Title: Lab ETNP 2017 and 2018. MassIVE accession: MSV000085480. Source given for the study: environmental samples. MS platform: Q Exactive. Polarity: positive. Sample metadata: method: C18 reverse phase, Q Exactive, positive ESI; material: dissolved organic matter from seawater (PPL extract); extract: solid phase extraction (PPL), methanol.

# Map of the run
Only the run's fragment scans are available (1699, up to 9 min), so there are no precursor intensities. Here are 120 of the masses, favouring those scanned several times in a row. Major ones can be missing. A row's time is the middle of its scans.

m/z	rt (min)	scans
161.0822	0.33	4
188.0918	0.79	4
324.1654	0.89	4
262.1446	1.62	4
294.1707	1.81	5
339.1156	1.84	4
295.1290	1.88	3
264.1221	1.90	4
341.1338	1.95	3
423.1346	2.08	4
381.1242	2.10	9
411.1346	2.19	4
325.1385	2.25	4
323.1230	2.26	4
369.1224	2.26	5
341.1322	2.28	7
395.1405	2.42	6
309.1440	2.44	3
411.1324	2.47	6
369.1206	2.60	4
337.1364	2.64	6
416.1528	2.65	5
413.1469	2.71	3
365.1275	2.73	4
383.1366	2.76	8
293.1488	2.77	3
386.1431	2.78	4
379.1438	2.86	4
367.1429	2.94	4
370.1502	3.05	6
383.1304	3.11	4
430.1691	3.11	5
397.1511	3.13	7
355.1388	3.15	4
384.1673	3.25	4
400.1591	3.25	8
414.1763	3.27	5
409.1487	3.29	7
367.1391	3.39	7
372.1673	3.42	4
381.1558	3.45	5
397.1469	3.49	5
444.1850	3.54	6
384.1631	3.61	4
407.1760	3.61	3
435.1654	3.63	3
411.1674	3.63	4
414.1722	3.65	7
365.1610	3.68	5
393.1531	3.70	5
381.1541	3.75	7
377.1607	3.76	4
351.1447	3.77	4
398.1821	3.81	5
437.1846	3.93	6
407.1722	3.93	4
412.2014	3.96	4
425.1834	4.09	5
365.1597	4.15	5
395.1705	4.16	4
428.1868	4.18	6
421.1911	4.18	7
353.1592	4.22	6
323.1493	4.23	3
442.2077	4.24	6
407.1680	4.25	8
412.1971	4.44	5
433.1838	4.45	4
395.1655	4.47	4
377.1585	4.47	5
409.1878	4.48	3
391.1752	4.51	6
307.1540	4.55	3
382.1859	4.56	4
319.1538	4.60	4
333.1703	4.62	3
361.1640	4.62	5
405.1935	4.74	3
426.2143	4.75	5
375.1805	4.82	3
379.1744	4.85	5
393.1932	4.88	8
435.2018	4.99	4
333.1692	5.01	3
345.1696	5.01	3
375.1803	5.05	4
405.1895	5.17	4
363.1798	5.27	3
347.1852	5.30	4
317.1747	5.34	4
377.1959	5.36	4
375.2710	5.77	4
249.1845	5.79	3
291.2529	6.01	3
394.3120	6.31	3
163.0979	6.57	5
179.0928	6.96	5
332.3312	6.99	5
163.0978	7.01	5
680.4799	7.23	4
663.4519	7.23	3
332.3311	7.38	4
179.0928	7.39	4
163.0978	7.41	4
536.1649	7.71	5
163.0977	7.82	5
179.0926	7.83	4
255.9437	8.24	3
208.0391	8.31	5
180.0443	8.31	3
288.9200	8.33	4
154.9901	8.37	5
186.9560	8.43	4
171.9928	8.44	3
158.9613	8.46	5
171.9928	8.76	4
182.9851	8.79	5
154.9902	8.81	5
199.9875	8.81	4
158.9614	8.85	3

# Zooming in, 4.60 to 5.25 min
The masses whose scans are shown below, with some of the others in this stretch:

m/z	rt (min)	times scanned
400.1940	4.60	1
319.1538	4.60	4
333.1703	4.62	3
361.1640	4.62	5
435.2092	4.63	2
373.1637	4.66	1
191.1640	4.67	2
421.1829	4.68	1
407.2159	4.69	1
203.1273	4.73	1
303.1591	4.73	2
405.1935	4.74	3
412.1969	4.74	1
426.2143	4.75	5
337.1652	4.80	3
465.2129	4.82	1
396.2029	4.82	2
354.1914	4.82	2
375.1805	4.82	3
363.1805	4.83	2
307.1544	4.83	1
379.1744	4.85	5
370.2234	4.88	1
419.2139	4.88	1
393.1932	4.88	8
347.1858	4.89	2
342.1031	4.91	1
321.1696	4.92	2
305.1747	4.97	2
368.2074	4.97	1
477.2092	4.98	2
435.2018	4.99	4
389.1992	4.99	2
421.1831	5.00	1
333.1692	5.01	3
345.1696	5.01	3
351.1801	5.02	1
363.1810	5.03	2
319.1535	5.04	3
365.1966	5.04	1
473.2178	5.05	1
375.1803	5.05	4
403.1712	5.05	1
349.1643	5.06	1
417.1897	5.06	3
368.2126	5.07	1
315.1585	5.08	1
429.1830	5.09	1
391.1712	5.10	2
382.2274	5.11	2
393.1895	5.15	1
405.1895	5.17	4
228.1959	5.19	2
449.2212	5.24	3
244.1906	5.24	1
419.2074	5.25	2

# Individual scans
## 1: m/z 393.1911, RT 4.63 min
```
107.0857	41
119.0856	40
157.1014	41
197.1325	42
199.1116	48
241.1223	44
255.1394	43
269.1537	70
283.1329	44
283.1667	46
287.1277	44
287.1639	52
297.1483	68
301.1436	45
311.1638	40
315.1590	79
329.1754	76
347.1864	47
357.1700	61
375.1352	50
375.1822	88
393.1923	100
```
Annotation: Precursor loses H2O to 375.1822, 2 H2O to 357.1700, CH2O2 to 347.1864, CH2O2 + H2O to 329.1754. C21H29O7+; most likely C21H28O7 as [M+H]+. No structure assigned. Estimated probability 0.87.

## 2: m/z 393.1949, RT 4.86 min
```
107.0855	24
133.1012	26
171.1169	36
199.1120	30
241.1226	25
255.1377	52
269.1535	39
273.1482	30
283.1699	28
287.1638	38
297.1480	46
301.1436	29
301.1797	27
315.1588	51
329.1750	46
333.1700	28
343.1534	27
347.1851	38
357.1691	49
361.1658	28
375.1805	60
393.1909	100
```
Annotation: Reads as calcium adduct ion (CaC15H35N3O4S+). Estimated probability 0.62.

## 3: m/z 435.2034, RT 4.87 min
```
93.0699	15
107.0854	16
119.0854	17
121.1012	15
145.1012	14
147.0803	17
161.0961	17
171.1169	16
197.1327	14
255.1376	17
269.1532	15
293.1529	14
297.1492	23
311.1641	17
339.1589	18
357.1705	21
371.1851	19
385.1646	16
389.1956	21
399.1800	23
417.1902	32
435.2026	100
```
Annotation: C23H31O8+; most likely C23H30O8 as [M+H]+. No structure assigned. This scan alone may not settle the call. Estimated probability 0.75.

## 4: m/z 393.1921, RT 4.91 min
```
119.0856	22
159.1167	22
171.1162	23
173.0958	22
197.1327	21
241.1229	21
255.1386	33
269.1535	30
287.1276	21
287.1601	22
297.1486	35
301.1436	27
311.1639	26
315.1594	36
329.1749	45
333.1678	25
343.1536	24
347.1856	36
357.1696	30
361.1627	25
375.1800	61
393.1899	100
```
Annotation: Precursor loses 2 H2O to 357.1696, CH2O2 to 347.1856, CH2O2 + H2O to 329.1749. C21H29O7+; most likely C21H28O7 as [M+H]+. No structure assigned. Estimated probability 0.87.

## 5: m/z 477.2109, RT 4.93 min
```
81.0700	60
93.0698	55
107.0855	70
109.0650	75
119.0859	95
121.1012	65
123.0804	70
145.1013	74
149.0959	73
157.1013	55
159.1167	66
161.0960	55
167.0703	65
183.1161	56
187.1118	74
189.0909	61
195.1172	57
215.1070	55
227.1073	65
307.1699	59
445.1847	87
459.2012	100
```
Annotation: Precursor loses H2O to 459.2012, CH4O to 445.1847. Tentative composition C25H33O9+. Estimated probability 0.81.

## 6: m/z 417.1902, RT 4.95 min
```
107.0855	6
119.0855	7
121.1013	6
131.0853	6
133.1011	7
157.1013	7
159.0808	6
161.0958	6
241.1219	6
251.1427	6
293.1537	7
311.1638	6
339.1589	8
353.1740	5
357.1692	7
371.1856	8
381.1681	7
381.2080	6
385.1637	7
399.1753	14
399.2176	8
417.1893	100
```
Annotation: Comes out with scan 3, and the two masses fit one molecule, C23H30O8, as [M+H]+ there and [M+H-H2O]+ here. The ion is then C23H29O7+.

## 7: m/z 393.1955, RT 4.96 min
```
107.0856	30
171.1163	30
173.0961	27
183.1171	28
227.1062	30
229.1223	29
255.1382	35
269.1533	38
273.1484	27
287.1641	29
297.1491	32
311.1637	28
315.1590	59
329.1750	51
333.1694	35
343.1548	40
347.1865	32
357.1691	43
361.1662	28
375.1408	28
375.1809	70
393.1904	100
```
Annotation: Reads as calcium adduct ion (CaC15H35N3O4S+). Estimated probability 0.62.

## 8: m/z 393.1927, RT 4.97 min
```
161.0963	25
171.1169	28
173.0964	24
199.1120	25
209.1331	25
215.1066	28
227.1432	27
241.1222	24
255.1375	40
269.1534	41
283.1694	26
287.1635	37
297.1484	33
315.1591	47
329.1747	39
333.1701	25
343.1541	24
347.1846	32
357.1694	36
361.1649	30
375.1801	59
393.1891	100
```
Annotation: C21H29O7+; most likely C21H28O7 as [M+H]+. No structure assigned. Estimated probability 0.86.

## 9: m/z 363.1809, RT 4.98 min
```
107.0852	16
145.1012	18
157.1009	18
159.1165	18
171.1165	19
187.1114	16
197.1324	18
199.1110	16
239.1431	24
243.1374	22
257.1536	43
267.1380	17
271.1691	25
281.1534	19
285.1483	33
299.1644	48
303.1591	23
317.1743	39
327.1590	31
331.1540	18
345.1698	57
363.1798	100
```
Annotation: Precursor loses H2O to 345.1698, 2 H2O to 327.1590, CH2O2 to 317.1743, CH2O2 + H2O to 299.1644. C20H27O6+; most likely C20H26O6 as [M+H]+. No structure assigned. Estimated probability 0.84.

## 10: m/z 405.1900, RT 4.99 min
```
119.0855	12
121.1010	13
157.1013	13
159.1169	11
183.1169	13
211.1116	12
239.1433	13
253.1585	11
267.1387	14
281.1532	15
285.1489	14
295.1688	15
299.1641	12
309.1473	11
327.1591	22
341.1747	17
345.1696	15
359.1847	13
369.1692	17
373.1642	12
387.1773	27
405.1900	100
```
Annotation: Precursor loses 2 H2O to 369.1692, CH2O2 to 359.1847, C2H4O2 to 345.1696, CH2O2 + H2O to 341.1747. C22H29O7+; most likely C22H28O7 as [M+H]+. No structure assigned. Estimated probability 0.84.

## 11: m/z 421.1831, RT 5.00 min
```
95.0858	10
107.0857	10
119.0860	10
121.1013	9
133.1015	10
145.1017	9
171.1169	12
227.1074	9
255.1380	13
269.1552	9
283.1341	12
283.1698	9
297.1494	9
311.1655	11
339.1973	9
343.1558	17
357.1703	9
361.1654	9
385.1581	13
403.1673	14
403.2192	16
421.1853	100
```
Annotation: Tentative composition C20H30NaO8+. Estimated probability 0.57.

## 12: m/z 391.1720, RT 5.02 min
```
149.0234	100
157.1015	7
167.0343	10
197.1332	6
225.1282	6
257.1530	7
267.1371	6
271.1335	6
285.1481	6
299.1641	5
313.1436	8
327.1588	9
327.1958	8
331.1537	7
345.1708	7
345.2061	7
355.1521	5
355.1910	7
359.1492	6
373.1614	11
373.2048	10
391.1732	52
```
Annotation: Reads as calcium adduct ion (CaC16H33NO5S+). Estimated probability 0.53.

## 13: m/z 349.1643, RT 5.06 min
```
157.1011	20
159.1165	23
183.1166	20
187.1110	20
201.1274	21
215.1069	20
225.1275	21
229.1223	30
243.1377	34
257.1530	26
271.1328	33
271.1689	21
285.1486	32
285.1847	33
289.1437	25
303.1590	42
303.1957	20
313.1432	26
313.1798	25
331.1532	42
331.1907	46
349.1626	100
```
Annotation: Precursor loses H2O to 331.1532, 2 H2O to 313.1432, CH2O2 to 303.1590, CH2O2 + H2O to 285.1486. The ion is C19H25O6+. Estimated probability 1.00.

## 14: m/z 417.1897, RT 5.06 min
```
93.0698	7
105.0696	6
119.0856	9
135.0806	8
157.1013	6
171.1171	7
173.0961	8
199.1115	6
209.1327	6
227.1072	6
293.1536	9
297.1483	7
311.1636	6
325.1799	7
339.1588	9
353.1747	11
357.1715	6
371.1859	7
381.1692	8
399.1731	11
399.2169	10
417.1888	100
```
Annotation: Elutes with scan 3, and together they fit one molecule, C23H30O8, as [M+H]+ there and [M+H-H2O]+ here. So this ion is probably C23H29O7+.

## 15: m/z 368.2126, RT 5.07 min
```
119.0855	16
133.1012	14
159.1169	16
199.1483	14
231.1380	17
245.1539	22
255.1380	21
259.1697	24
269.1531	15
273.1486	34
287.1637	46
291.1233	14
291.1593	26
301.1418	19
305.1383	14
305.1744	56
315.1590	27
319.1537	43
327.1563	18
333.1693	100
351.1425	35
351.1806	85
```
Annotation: Reads as calcium adduct ion (CaC18H34NO4+). Estimated probability 0.53.

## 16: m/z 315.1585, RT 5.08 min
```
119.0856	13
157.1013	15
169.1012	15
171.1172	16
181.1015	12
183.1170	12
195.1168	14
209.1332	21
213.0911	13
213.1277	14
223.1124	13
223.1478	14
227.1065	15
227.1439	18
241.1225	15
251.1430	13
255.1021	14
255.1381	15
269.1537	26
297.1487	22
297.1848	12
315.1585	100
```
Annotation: The ion is C19H23O4+. Estimated probability 0.99.

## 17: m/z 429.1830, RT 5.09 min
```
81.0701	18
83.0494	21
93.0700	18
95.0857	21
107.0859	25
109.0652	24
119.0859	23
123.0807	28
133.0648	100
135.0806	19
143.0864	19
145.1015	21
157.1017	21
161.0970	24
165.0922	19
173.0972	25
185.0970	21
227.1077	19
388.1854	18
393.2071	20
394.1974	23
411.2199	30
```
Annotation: Precursor loses HCl to 393.2071. Fragments with one fitting formula: 157.1017 C12H13+, 123.0807 C8H11O+, 119.0859 C9H11+, 109.0652 C7H9O+, 107.0859 C8H11+.

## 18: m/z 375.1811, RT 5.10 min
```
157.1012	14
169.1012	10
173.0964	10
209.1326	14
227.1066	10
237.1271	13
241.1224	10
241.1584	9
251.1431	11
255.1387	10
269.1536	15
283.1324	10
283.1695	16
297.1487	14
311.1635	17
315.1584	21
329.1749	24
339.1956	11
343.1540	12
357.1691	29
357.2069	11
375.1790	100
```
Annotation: The ion is C21H27O6+. Estimated probability 1.00.

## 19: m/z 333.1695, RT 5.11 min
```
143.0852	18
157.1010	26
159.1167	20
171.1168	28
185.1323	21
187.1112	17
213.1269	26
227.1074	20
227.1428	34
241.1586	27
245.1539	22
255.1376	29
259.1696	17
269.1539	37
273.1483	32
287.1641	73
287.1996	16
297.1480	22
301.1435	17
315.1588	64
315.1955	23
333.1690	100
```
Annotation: The ion is C19H25O5+. Estimated probability 1.00.

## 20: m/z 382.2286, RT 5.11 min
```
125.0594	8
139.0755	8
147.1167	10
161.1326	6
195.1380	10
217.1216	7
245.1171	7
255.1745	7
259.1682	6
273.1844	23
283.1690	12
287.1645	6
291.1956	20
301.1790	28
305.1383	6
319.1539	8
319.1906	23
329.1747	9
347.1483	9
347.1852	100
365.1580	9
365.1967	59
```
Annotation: Reads as calcium adduct ion (CaC14H38N4O3S+). Estimated probability 0.57.

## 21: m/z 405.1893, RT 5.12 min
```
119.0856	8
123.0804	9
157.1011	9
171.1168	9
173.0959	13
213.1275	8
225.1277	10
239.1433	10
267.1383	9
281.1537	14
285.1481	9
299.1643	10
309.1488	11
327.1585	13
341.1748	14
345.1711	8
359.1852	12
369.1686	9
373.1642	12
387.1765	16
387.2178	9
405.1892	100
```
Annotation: Precursor loses CH4O to 373.1642, 2 H2O to 369.1686, CH2O2 to 359.1852, CH2O2 + H2O to 341.1748. C22H29O7+; most likely C22H28O7 as [M+H]+. No structure assigned. Estimated probability 0.81.

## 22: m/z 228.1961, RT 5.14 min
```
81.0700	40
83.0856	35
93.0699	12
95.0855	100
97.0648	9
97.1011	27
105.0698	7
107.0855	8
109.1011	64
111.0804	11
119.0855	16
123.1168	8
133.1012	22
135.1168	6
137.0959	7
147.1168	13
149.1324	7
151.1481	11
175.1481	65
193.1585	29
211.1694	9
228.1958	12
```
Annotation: The ion is C13H26NO2+. Estimated probability 1.00. Likely class: Fatty Acyls.

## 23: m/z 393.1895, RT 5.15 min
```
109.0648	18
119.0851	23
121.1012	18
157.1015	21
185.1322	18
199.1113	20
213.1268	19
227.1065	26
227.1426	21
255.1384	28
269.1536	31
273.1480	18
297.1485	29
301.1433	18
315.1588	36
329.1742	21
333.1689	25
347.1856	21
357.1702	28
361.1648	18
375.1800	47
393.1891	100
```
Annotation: The ion is C21H29O7+. Estimated probability 1.00.

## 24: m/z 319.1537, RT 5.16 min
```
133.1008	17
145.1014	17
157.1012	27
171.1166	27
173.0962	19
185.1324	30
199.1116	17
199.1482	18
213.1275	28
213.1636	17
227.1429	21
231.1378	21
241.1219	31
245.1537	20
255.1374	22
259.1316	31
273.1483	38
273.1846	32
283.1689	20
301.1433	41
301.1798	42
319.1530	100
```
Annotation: Precursor loses H2O to 301.1433, CH2O2 to 273.1483, C2H4O2 to 259.1316, C6H10O5 to 157.1012. The ion is C18H23O5+. Estimated probability 1.00.

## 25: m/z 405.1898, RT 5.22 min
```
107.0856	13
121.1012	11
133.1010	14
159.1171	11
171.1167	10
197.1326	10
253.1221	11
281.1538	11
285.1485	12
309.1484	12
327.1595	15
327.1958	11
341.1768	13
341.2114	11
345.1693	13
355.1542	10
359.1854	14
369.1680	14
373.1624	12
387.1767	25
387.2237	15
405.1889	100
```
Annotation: Precursor loses CH4O to 373.1624, 2 H2O to 369.1680, CH2O2 to 359.1854, C2H4O2 to 345.1693. Tentative composition C22H29O7+. Estimated probability 0.81.
Ranked candidates:
- Xerophilusin G, C=C1C(=O)C23C(O)C1CCC2C12COC3(O)C(O)C1C(C)(COC(C)=O)CCC2O as [M+H-H2O]+ (18%)
- COC1=CC(C)C2CC3OC(=O)CC4C(CO)=C(OC)C(=O)C(C2(C)C1=O)C34C as [M+H]+ (4%)
- none of these (78%)

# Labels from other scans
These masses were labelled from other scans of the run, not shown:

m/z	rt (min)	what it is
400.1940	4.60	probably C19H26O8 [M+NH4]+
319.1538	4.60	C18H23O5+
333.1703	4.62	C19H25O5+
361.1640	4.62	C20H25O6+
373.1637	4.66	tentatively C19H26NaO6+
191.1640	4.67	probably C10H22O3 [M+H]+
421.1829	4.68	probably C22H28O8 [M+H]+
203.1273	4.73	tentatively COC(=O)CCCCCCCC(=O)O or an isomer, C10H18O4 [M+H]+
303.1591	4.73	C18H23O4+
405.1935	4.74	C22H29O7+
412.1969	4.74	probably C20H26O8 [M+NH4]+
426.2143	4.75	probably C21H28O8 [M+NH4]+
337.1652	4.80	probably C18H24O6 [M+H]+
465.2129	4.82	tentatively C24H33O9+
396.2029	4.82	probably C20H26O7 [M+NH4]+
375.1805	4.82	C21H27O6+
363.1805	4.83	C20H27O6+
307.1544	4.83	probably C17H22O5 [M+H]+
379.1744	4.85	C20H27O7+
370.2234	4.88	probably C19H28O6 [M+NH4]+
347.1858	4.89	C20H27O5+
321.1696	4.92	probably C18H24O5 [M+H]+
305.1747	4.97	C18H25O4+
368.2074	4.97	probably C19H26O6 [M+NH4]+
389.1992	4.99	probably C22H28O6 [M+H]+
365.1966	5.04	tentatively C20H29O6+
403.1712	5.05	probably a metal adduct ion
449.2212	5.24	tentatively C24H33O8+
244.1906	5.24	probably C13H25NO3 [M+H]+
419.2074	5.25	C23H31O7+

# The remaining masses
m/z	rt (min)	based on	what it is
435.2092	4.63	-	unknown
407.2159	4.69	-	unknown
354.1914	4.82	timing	probably [M+NH4]+ of the molecule that gives 337.1652 (C18H24O6)
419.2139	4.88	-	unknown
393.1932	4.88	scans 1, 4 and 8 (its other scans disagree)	probably C21H28O7 [M+H]+
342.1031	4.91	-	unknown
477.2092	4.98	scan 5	tentatively C25H33O9+
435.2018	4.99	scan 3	probably C23H30O8 [M+H]+
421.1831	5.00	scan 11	tentatively C20H30NaO8+
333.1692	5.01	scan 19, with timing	probably [M+H-H2O]+ of the molecule that gives 368.2074 (C19H26O6)
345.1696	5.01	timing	probably [M+H-H2O]+ of the molecule that gives 363.1810 (C20H26O6)
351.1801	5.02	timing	probably [M+H]+ of the molecule that gives 368.2074 (C19H26O6)
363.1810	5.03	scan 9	probably C20H26O6 [M+H]+
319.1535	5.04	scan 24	C18H23O5+
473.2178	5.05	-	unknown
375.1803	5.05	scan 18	C21H27O6+
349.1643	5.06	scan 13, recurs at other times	C19H25O6+ (perhaps background, or a peak's tail)
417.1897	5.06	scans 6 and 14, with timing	probably [M+H-H2O]+ of the molecule that gives 435.2018 (C23H30O8)
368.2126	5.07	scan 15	probably a calcium adduct ion
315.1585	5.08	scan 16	C19H23O4+
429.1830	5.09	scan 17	unknown
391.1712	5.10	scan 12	probably a calcium adduct ion
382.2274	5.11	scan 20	probably a calcium adduct ion
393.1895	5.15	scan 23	C21H29O7+
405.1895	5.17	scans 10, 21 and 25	probably C22H28O7 [M+H]+
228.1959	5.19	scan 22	C13H26NO2+

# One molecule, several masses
- At 4.80 min, 2 masses probably come from one molecule, C18H24O6: 337.1652 [M+H]+ and 354.1914 [M+NH4]+.
- At 4.97 min, 3 masses probably come from one molecule, C19H26O6: 368.2074 [M+NH4]+, 351.1801 [M+H]+ and 333.1692 [M+H-H2O]+.
- At 4.99 min, 2 masses probably come from one molecule, C23H30O8: 435.2018 [M+H]+ and 417.1897 [M+H-H2O]+.
- At 5.03 min, 2 masses probably come from one molecule, C20H26O6: 363.1810 [M+H]+ and 345.1696 [M+H-H2O]+.